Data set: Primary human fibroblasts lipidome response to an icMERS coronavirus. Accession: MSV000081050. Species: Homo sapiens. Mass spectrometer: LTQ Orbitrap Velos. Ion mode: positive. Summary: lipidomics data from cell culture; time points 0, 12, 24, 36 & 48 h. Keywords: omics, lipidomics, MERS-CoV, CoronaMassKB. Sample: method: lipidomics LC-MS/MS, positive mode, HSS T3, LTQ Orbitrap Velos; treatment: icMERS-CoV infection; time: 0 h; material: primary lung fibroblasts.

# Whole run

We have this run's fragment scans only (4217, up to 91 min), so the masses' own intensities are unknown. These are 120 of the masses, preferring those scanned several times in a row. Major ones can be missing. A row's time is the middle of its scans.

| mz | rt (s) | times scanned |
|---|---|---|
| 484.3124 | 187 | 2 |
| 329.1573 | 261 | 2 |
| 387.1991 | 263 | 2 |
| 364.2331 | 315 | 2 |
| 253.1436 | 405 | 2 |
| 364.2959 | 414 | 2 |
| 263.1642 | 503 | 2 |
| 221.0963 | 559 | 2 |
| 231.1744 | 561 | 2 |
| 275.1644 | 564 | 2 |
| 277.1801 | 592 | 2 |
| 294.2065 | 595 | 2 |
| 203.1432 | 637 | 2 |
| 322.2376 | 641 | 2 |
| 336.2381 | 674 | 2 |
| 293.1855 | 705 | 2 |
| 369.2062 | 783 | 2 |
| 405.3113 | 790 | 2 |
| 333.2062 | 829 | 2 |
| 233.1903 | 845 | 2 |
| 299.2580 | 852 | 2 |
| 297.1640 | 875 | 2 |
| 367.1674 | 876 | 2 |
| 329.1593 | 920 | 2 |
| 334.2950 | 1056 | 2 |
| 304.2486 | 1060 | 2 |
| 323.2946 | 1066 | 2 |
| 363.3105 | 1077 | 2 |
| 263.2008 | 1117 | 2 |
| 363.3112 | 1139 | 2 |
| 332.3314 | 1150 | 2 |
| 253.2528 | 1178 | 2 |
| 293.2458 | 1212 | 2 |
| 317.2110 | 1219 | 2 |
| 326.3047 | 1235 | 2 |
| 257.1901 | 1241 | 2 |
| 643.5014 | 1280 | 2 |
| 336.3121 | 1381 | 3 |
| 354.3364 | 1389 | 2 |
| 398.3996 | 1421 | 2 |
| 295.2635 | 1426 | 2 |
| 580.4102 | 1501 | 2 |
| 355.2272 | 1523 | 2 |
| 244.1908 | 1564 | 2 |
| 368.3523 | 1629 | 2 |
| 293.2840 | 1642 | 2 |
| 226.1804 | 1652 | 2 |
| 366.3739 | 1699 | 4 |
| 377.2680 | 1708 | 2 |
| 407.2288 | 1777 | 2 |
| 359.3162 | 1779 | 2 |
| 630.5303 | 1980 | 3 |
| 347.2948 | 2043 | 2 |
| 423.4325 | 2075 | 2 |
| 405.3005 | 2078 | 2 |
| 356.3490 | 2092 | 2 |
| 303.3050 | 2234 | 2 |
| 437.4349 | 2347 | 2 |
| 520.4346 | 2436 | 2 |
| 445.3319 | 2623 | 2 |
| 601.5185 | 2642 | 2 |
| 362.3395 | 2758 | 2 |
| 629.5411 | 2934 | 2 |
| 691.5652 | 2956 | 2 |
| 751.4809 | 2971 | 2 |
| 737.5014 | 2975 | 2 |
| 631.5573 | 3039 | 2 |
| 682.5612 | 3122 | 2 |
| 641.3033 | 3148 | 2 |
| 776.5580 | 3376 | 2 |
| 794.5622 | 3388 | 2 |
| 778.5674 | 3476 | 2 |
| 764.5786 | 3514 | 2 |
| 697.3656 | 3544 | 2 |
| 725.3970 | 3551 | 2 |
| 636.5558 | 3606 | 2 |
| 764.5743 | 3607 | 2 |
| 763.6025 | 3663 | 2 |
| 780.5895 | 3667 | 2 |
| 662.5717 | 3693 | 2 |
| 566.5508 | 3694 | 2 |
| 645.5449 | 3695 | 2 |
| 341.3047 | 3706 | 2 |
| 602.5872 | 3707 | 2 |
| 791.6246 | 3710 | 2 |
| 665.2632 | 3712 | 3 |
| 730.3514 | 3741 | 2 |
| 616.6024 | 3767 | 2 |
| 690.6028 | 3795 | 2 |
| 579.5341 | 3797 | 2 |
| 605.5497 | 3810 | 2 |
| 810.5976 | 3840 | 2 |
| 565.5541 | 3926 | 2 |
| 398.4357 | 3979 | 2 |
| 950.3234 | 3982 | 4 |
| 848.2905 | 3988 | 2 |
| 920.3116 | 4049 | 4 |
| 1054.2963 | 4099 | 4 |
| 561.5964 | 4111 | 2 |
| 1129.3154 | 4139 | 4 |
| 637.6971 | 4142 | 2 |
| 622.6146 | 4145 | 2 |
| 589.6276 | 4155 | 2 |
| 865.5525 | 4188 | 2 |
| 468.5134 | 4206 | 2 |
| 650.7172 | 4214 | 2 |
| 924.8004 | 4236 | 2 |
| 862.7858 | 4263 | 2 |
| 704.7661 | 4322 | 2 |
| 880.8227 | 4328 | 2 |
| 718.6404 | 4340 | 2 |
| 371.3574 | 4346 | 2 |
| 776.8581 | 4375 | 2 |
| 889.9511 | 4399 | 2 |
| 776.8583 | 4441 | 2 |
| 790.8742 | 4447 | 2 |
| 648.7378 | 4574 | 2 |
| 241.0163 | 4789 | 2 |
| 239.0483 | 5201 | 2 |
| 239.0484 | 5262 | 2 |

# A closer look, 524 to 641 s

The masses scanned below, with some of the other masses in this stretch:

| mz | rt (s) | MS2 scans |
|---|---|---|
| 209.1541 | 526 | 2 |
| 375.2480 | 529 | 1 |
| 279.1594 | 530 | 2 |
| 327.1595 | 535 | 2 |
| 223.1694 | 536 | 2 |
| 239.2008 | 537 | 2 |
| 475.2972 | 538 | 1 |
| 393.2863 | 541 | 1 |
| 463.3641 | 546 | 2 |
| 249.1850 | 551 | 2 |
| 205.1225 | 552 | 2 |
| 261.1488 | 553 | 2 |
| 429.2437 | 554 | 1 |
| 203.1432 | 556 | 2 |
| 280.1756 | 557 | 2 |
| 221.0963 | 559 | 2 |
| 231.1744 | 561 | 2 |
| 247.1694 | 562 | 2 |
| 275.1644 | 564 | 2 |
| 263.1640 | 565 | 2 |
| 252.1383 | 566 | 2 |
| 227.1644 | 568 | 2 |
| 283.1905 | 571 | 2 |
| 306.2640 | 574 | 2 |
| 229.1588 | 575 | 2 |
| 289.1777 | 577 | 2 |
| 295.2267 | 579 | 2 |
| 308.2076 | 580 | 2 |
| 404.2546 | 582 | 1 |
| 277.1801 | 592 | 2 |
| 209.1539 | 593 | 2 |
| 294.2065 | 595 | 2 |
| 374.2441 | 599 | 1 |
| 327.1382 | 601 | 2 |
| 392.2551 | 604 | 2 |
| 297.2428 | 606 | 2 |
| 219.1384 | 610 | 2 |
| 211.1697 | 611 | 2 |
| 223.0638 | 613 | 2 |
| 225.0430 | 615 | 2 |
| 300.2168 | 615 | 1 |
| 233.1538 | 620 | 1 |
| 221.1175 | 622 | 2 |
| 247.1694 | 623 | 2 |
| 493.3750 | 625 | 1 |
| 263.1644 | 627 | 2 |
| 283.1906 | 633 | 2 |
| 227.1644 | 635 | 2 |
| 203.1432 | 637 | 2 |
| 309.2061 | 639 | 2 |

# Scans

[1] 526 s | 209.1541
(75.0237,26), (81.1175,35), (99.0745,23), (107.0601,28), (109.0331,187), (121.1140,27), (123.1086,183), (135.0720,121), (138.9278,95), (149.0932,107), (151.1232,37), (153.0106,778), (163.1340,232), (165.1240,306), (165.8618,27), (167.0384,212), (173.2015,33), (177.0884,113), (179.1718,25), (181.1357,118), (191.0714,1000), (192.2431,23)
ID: Composition C13H21O2+; not identified further. This scan alone may not settle the call. Some main peaks are unassigned, so the spectrum may be mixed.

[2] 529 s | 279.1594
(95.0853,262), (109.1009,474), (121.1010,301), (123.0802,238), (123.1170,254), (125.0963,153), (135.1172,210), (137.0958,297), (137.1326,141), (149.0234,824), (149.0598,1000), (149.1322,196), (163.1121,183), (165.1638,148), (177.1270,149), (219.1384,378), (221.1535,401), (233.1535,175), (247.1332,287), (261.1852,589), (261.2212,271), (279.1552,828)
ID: Ion C16H23O4+, likely [M+H]+ of C16H22O4; structure open. Confidence 0.85.
Ranked candidates for C16H22O4 [M+H]+: Dibutyl phthalate, CCCCOC(=O)c1ccccc1C(=O)OCCCC 17%; Octyl hydrogen phthalate, CCCCCCCCOC(=O)c1ccccc1C(=O)O 5%; other 78%
Fragment ions: 95.0853 C7H11+; 109.1009 C8H13+; 121.1010 C9H13+; 123.0802 C8H11O+; 123.1170 C9H15+; 125.0963 C8H13O+; 135.1172 C10H15+; 137.0958 C9H13O+; 137.1326 C10H17+; 149.0234 C8H5O3+; 149.0598 C9H9O2+; 149.1322 C11H17+; 163.1121 C11H15O+; 165.1638 C12H21+; 177.1270 C12H17O+; 219.1384 C14H19O2+ loss of C2H4O2; 221.1535 C14H21O2+ loss of C2H2O2; 233.1535 C15H21O2+ loss of CH2O2; 247.1332 C15H19O3+ loss of CH4O

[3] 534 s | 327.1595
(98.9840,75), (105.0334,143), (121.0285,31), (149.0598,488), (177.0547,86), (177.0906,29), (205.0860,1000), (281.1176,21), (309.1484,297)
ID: Composition C20H23O4+; not identified further. Confidence 1.00. Likely class: Organooxygen compounds.
Fragment ions: 105.0334 C7H5O+; 149.0598 C9H9O2+; 177.0547 C10H9O3+; 205.0860 C12H13O3+; 309.1484 C20H21O3+ loss of H2O

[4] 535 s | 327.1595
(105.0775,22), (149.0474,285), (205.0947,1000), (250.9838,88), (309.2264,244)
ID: Composition C20H23O4+; not identified further. This scan alone may not settle the call. Some main peaks are unassigned, so the spectrum may be mixed.

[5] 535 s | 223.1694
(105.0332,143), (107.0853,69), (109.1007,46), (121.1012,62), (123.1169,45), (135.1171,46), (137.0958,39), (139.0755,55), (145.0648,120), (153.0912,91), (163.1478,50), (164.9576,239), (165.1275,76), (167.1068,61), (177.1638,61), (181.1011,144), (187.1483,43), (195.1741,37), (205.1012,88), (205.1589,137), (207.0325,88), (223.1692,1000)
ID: Ion C14H23O2+, likely [M+H]+ of C14H22O2; structure open. Confidence 0.76.
Fragment ions: 105.0332 C7H5O+; 107.0853 C8H11+; 109.1007 C8H13+; 121.1012 C9H13+; 123.1169 C9H15+; 135.1171 C10H15+ loss of C4H8O2; 137.0958 C9H13O+ loss of C5H10O; 139.0755 C8H11O2+ loss of C6H12; 153.0912 C9H13O2+ loss of C5H10; 163.1478 C12H19+ loss of C2H4O2; 165.1275 C11H17O+ loss of C3H6O; 167.1068 C10H15O2+ loss of C4H8; 177.1638 C13H21+ loss of CH2O2; 187.1483 C14H19+ loss of 2 H2O; 195.1741 C13H23O+ loss of CO; 205.1589 C14H21O+ loss of H2O; 223.1692 precursor

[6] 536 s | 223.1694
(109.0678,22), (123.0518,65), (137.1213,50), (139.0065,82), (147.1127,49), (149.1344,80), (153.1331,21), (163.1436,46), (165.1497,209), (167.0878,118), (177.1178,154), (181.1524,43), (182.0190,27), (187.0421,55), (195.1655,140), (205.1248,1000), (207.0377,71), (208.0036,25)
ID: Ion formula probably C14H23O2+. This scan alone may not settle the call. Some main peaks are unassigned, so the spectrum may be mixed.

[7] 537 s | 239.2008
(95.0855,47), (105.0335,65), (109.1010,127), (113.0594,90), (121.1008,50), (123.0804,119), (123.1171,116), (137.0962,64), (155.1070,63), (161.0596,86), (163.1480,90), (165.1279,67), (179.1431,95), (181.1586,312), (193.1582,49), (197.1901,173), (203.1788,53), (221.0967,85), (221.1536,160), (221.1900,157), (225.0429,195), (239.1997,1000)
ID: Ion C15H27O2+, likely [M+H]+ of C15H26O2; structure open. Confidence 0.92.
Fragment ions: 95.0855 C7H11+; 109.1010 C8H13+; 113.0594 C6H9O2+; 121.1008 C9H13+; 123.0804 C8H11O+; 123.1171 C9H15+; 137.0962 C9H13O+; 155.1070 C9H15O2+ loss of C6H12; 163.1480 C12H19+ loss of C3H8O2; 165.1279 C11H17O+ loss of C4H10O; 179.1431 C12H19O+ loss of C3H8O; 181.1586 C12H21O+ loss of C3H6O; 193.1582 C13H21O+ loss of C2H6O; 197.1901 C13H25O+ loss of C2H2O; 203.1788 C15H23+ loss of 2 H2O; 221.1900 C15H25O+ loss of H2O; 239.1997 precursor

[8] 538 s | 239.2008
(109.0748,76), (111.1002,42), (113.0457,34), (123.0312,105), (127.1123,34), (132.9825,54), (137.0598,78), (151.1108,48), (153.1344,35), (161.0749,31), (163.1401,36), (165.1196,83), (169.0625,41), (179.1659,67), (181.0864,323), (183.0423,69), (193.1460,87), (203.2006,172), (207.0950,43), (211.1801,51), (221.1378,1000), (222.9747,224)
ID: Ion formula probably C15H27O2+. Some main peaks are unassigned, so the spectrum may be mixed.

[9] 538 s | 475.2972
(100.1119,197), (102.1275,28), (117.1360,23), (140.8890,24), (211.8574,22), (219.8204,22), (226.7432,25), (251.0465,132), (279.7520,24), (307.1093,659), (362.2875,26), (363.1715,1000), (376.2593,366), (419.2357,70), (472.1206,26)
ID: [M+H]+ of C28H43O4P; best candidate, uncertain: bis(2,4-ditert-butylphenyl) hydrogen phosphate, CC(C)(C)c1ccc(OP(=O)(O)Oc2ccc(C(C)(C)C)cc2C(C)(C)C)c(C(C)(C)C)c1. This scan alone may not settle the call. Confidence 0.54.
Ranked candidates for C28H43O4P [M+H]+: bis(2,4-ditert-butylphenyl) hydrogen phosphate, CC(C)(C)c1ccc(OP(=O)(O)Oc2ccc(C(C)(C)C)cc2C(C)(C)C)c(C(C)(C)C)c1 54%; other 46%
Fragment ions: 251.0465 C12H12O4P+; 307.1093 C16H20O4P+; 363.1715 C20H28O4P+; 419.2357 C24H36O4P+ loss of C4H8

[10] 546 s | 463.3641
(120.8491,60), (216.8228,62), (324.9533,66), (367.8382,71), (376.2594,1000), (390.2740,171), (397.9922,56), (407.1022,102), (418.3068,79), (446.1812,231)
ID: Candidate ion formulas, none certain: C26H47N4O3+ 0.19.

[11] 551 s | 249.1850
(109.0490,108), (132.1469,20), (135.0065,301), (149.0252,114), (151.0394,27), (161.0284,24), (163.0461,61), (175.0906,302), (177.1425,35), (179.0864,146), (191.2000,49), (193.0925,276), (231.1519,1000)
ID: Composition C16H25O2+; not identified further. This scan alone may not settle the call. Some main peaks are unassigned, so the spectrum may be mixed.

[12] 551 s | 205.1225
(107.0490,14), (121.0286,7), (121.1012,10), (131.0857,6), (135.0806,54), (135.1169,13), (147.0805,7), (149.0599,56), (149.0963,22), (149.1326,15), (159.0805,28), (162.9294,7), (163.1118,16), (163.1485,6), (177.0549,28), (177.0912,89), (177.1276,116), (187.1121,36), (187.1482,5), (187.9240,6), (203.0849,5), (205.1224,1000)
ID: Composition C13H17O2+; not identified further. Confidence 0.99.
Fragment ions: 107.0490 C7H7O+ loss of C6H10O; 121.0286 C7H5O2+ loss of C6H12; 121.1012 C9H13+ loss of C4H4O2; 131.0857 C10H11+ loss of C3H6O2; 135.0806 C9H11O+ loss of C4H6O; 135.1169 C10H15+ loss of C3H2O2; 147.0805 C10H11O+ loss of C3H6O; 149.0599 C9H9O2+ loss of C4H8; 149.0963 C10H13O+ loss of C3H4O; 149.1326 C11H17+ loss of C2O2; 159.0805 C11H11O+ loss of C2H6O; 163.1118 C11H15O+ loss of C2H2O; 177.0912 C11H13O2+ loss of C2H4; 177.1276 C12H17O+ loss of CO; 187.1121 C13H15O+ loss of H2O; 205.1224 precursor

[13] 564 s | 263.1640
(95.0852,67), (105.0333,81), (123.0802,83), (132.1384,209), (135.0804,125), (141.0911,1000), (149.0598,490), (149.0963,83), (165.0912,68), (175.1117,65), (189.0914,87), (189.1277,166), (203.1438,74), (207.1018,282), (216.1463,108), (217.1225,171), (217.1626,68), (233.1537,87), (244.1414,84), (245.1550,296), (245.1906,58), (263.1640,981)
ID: Composition C16H23O3+; not identified further. Confidence 1.00.
Fragment ions: 95.0852 C7H11+; 105.0333 C7H5O+; 123.0802 C8H11O+; 135.0804 C9H11O+; 141.0911 C8H13O2+; 149.0598 C9H9O2+; 149.0963 C10H13O+; 165.0912 C10H13O2+ loss of C6H10O; 175.1117 C12H15O+ loss of C4H8O2; 189.0914 C12H13O2+ loss of C4H10O; 189.1277 C13H17O+ loss of C3H6O2; 203.1438 C14H19O+ loss of C2H4O2; 207.1018 C12H15O3+ loss of C4H8; 217.1225 C14H17O2+ loss of C2H6O; 233.1537 C15H21O2+ loss of CH2O; 263.1640 precursor

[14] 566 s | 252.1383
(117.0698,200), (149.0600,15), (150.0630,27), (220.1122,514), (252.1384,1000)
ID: Composition C17H18NO+; not identified further. Confidence 0.99.
Fragment ions: 117.0698 C9H9+; 220.1122 C16H14N+ loss of CH4O; 252.1384 precursor

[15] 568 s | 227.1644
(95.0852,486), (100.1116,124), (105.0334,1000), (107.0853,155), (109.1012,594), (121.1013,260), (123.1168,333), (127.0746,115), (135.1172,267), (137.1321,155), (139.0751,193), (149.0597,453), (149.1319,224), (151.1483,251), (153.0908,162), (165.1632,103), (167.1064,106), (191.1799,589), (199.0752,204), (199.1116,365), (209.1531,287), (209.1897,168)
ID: Ion C13H23O3+, likely [M+H]+ of C13H22O3; structure open. Confidence 0.96.
Fragment ions: 95.0852 C7H11+; 105.0334 C7H5O+; 107.0853 C8H11+; 109.1012 C8H13+; 121.1013 C9H13+; 123.1168 C9H15+; 127.0746 C7H11O2+; 135.1172 C10H15+ loss of C3H8O3; 137.1321 C10H17+ loss of C3H6O3; 139.0751 C8H11O2+ loss of C5H12O; 149.1319 C11H17+ loss of C2H6O3; 151.1483 C11H19+ loss of C2H4O3; 153.0908 C9H13O2+ loss of C4H10O; 165.1632 C12H21+ loss of CH2O3; 167.1064 C10H15O2+ loss of C3H8O; 209.1531 C13H21O2+ loss of H2O

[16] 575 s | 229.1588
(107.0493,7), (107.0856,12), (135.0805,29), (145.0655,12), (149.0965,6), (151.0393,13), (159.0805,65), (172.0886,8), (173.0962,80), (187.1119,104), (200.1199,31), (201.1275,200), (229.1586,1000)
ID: Composition C16H21O+; not identified further. Confidence 0.99.
Fragment ions: 107.0856 C8H11+; 135.0805 C9H11O+ loss of C7H10; 145.0655 C10H9O+ loss of C6H12; 159.0805 C11H11O+ loss of C5H10; 173.0962 C12H13O+ loss of C4H8; 187.1119 C13H15O+ loss of C3H6; 200.1199 C14H16O+•; 201.1275 C14H17O+ loss of C2H4; 229.1586 precursor

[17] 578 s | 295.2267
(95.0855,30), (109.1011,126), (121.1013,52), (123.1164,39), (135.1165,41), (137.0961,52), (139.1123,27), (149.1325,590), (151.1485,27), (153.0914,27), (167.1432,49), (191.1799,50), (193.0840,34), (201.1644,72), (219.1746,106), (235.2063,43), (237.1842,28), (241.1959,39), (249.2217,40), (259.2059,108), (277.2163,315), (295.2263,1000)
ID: Composition C18H31O3+; not identified further. Confidence 1.00.
Fragment ions: 95.0855 C7H11+; 109.1011 C8H13+; 121.1013 C9H13+; 123.1164 C9H15+; 135.1165 C10H15+; 137.0961 C9H13O+; 139.1123 C9H15O+; 149.1325 C11H17+; 151.1485 C11H19+; 153.0914 C9H13O2+; 167.1432 C11H19O+; 191.1799 C14H23+; 201.1644 C15H21+; 219.1746 C15H23O+ loss of C3H8O2; 235.2063 C16H27O+ loss of C2H4O2; 237.1842 C15H25O2+ loss of C3H6O; 241.1959 C18H25+ loss of 3 H2O; 249.2217 C17H29O+ loss of CH2O2; 259.2059 C18H27O+ loss of 2 H2O; 277.2163 C18H29O2+ loss of H2O; 295.2263 precursor

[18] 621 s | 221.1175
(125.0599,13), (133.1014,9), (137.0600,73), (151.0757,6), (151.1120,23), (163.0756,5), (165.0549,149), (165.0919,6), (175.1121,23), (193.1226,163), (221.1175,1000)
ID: Composition C13H17O3+; not identified further. Confidence 1.00.
Fragment ions: 125.0599 C7H9O2+ loss of C6H8O; 133.1014 C10H13+ loss of C3H4O3; 137.0600 C8H9O2+ loss of C5H8O; 151.1120 C10H15O+ loss of C3H2O2; 165.0549 C9H9O3+ loss of C4H8; 175.1121 C12H15O+ loss of CH2O2; 193.1226 C12H17O2+ loss of CO; 221.1175 precursor

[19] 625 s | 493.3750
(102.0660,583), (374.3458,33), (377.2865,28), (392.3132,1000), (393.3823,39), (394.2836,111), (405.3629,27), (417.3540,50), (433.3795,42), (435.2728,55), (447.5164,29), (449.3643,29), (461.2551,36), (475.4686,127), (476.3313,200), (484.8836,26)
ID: Low-mass fragments fit 102.0660 C3H8N3O+. Candidate ion formulas, none certain: C27H49N4O4+ 0.10.

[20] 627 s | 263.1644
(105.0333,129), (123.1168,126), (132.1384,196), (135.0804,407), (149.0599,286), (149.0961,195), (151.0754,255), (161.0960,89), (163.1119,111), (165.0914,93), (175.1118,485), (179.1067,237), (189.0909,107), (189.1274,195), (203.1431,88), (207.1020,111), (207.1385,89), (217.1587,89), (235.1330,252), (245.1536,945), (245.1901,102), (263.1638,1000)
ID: Composition C16H23O3+; not identified further. Confidence 1.00.
Fragment ions: 105.0333 C7H5O+; 123.1168 C9H15+; 135.0804 C9H11O+; 149.0599 C9H9O2+; 149.0961 C10H13O+; 151.0754 C9H11O2+; 161.0960 C11H13O+; 163.1119 C11H15O+; 165.0914 C10H13O2+ loss of C6H10O; 175.1118 C12H15O+ loss of C4H8O2; 179.1067 C11H15O2+ loss of C5H8O; 189.0909 C12H13O2+ loss of C4H10O; 189.1274 C13H17O+ loss of C3H6O2; 203.1431 C14H19O+ loss of C2H4O2; 207.1020 C12H15O3+ loss of C4H8; 207.1385 C13H19O2+ loss of C3H4O; 217.1587 C15H21O+ loss of CH2O2; 235.1330 C14H19O3+ loss of C2H4; 245.1536 C16H21O2+ loss of H2O; 263.1638 precursor

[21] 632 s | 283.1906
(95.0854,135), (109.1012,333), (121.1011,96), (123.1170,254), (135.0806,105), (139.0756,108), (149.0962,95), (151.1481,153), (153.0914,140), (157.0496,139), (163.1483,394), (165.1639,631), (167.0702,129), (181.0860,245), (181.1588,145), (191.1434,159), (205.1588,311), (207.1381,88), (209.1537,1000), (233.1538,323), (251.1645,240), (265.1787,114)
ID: Ion C16H27O4+, likely [M+H]+ of C16H26O4; structure open. Confidence 0.86.
Fragment ions: 95.0854 C7H11+; 109.1012 C8H13+; 121.1011 C9H13+; 123.1170 C9H15+; 135.0806 C9H11O+; 139.0756 C8H11O2+; 149.0962 C10H13O+; 151.1481 C11H19+; 153.0914 C9H13O2+; 157.0496 C7H9O4+; 163.1483 C12H19+; 165.1639 C12H21+; 167.0702 C9H11O3+; 181.0860 C10H13O3+; 181.1588 C12H21O+; 191.1434 C13H19O+ loss of C3H8O3; 205.1588 C14H21O+ loss of C2H6O3; 207.1381 C13H19O2+ loss of C3H8O2; 209.1537 C13H21O2+ loss of C3H6O2; 233.1538 C15H21O2+; 251.1645 C15H23O3+ loss of CH4O; 265.1787 C16H25O3+ loss of H2O

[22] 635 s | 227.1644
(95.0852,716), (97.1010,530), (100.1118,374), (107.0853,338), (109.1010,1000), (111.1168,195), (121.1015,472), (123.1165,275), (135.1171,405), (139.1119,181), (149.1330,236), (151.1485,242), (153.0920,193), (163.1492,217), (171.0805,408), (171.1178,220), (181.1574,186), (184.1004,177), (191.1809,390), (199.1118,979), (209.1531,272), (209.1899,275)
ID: Ion C13H23O3+, likely [M+H]+ of C13H22O3; structure open. Confidence 0.90.
Fragment ions: 95.0852 C7H11+; 97.1010 C7H13+; 107.0853 C8H11+; 109.1010 C8H13+; 111.1168 C8H15+; 121.1015 C9H13+; 123.1165 C9H15+; 135.1171 C10H15+ loss of C3H8O3; 139.1119 C9H15O+ loss of C4H8O2; 149.1330 C11H17+ loss of C2H6O3; 151.1485 C11H19+ loss of C2H4O3; 209.1531 C13H21O2+ loss of H2O

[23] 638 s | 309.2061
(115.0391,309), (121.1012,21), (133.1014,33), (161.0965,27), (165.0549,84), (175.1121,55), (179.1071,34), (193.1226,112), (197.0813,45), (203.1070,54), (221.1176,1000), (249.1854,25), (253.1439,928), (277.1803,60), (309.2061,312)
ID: Composition C18H29O4+; not identified further. Confidence 0.99.
Fragment ions: 115.0391 C5H7O3+; 165.0549 C9H9O3+; 175.1121 C12H15O+; 193.1226 C12H17O2+; 197.0813 C10H13O4+; 221.1176 C13H17O3+ loss of C5H12O; 253.1439 C14H21O4+ loss of C4H8; 277.1803 C17H25O3+ loss of CH4O; 309.2061 precursor

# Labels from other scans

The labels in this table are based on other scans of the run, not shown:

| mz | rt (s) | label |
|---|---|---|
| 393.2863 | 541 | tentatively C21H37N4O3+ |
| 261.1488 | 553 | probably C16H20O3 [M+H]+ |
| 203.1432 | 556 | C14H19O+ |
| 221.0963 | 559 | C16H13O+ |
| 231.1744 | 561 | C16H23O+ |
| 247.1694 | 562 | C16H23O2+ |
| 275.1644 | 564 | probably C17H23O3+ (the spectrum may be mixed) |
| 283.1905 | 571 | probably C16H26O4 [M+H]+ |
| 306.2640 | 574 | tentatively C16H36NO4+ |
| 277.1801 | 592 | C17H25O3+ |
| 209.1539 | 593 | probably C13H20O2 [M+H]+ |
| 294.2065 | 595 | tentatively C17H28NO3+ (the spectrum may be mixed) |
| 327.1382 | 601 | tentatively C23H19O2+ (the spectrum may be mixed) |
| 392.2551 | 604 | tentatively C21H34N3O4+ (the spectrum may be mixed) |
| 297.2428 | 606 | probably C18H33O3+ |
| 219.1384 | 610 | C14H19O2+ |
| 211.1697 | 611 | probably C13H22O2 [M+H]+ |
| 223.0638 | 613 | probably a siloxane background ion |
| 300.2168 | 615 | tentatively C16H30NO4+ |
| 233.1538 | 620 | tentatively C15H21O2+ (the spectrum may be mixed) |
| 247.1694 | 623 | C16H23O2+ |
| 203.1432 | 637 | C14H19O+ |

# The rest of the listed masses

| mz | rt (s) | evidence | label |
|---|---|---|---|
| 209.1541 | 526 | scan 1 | probably C13H21O2+ (the spectrum may be mixed) |
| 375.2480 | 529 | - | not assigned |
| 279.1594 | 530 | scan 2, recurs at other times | probably C16H22O4 [M+H]+ (perhaps background, or a peak's tail) |
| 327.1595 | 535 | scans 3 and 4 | C20H23O4+ |
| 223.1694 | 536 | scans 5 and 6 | probably C14H22O2 [M+H]+ |
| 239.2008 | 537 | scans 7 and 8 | probably C15H26O2 [M+H]+ |
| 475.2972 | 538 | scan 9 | tentatively bis(2,4-ditert-butylphenyl) hydrogen phosphate, C28H43O4P [M+H]+, usually a lab contaminant |
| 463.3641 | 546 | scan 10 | not assigned |
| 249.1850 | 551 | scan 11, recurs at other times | probably C16H25O2+ (the spectrum may be mixed) (perhaps background, or a peak's tail) |
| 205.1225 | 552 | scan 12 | C13H17O2+ |
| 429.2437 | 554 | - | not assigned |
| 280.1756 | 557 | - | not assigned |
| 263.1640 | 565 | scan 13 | C16H23O3+ |
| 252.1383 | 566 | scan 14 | C17H18NO+ |
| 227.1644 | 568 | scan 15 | probably C13H22O3 [M+H]+ |
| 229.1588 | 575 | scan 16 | C16H21O+ |
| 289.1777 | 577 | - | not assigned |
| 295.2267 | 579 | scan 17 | C18H31O3+ |
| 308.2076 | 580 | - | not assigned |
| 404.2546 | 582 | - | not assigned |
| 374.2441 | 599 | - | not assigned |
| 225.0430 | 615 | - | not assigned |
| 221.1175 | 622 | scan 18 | C13H17O3+ |
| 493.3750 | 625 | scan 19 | not assigned |
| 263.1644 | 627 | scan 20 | C16H23O3+ |
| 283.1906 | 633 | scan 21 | probably C16H26O4 [M+H]+ |
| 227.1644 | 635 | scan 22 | probably C13H22O3 [M+H]+ |
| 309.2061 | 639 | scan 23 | C18H29O4+ |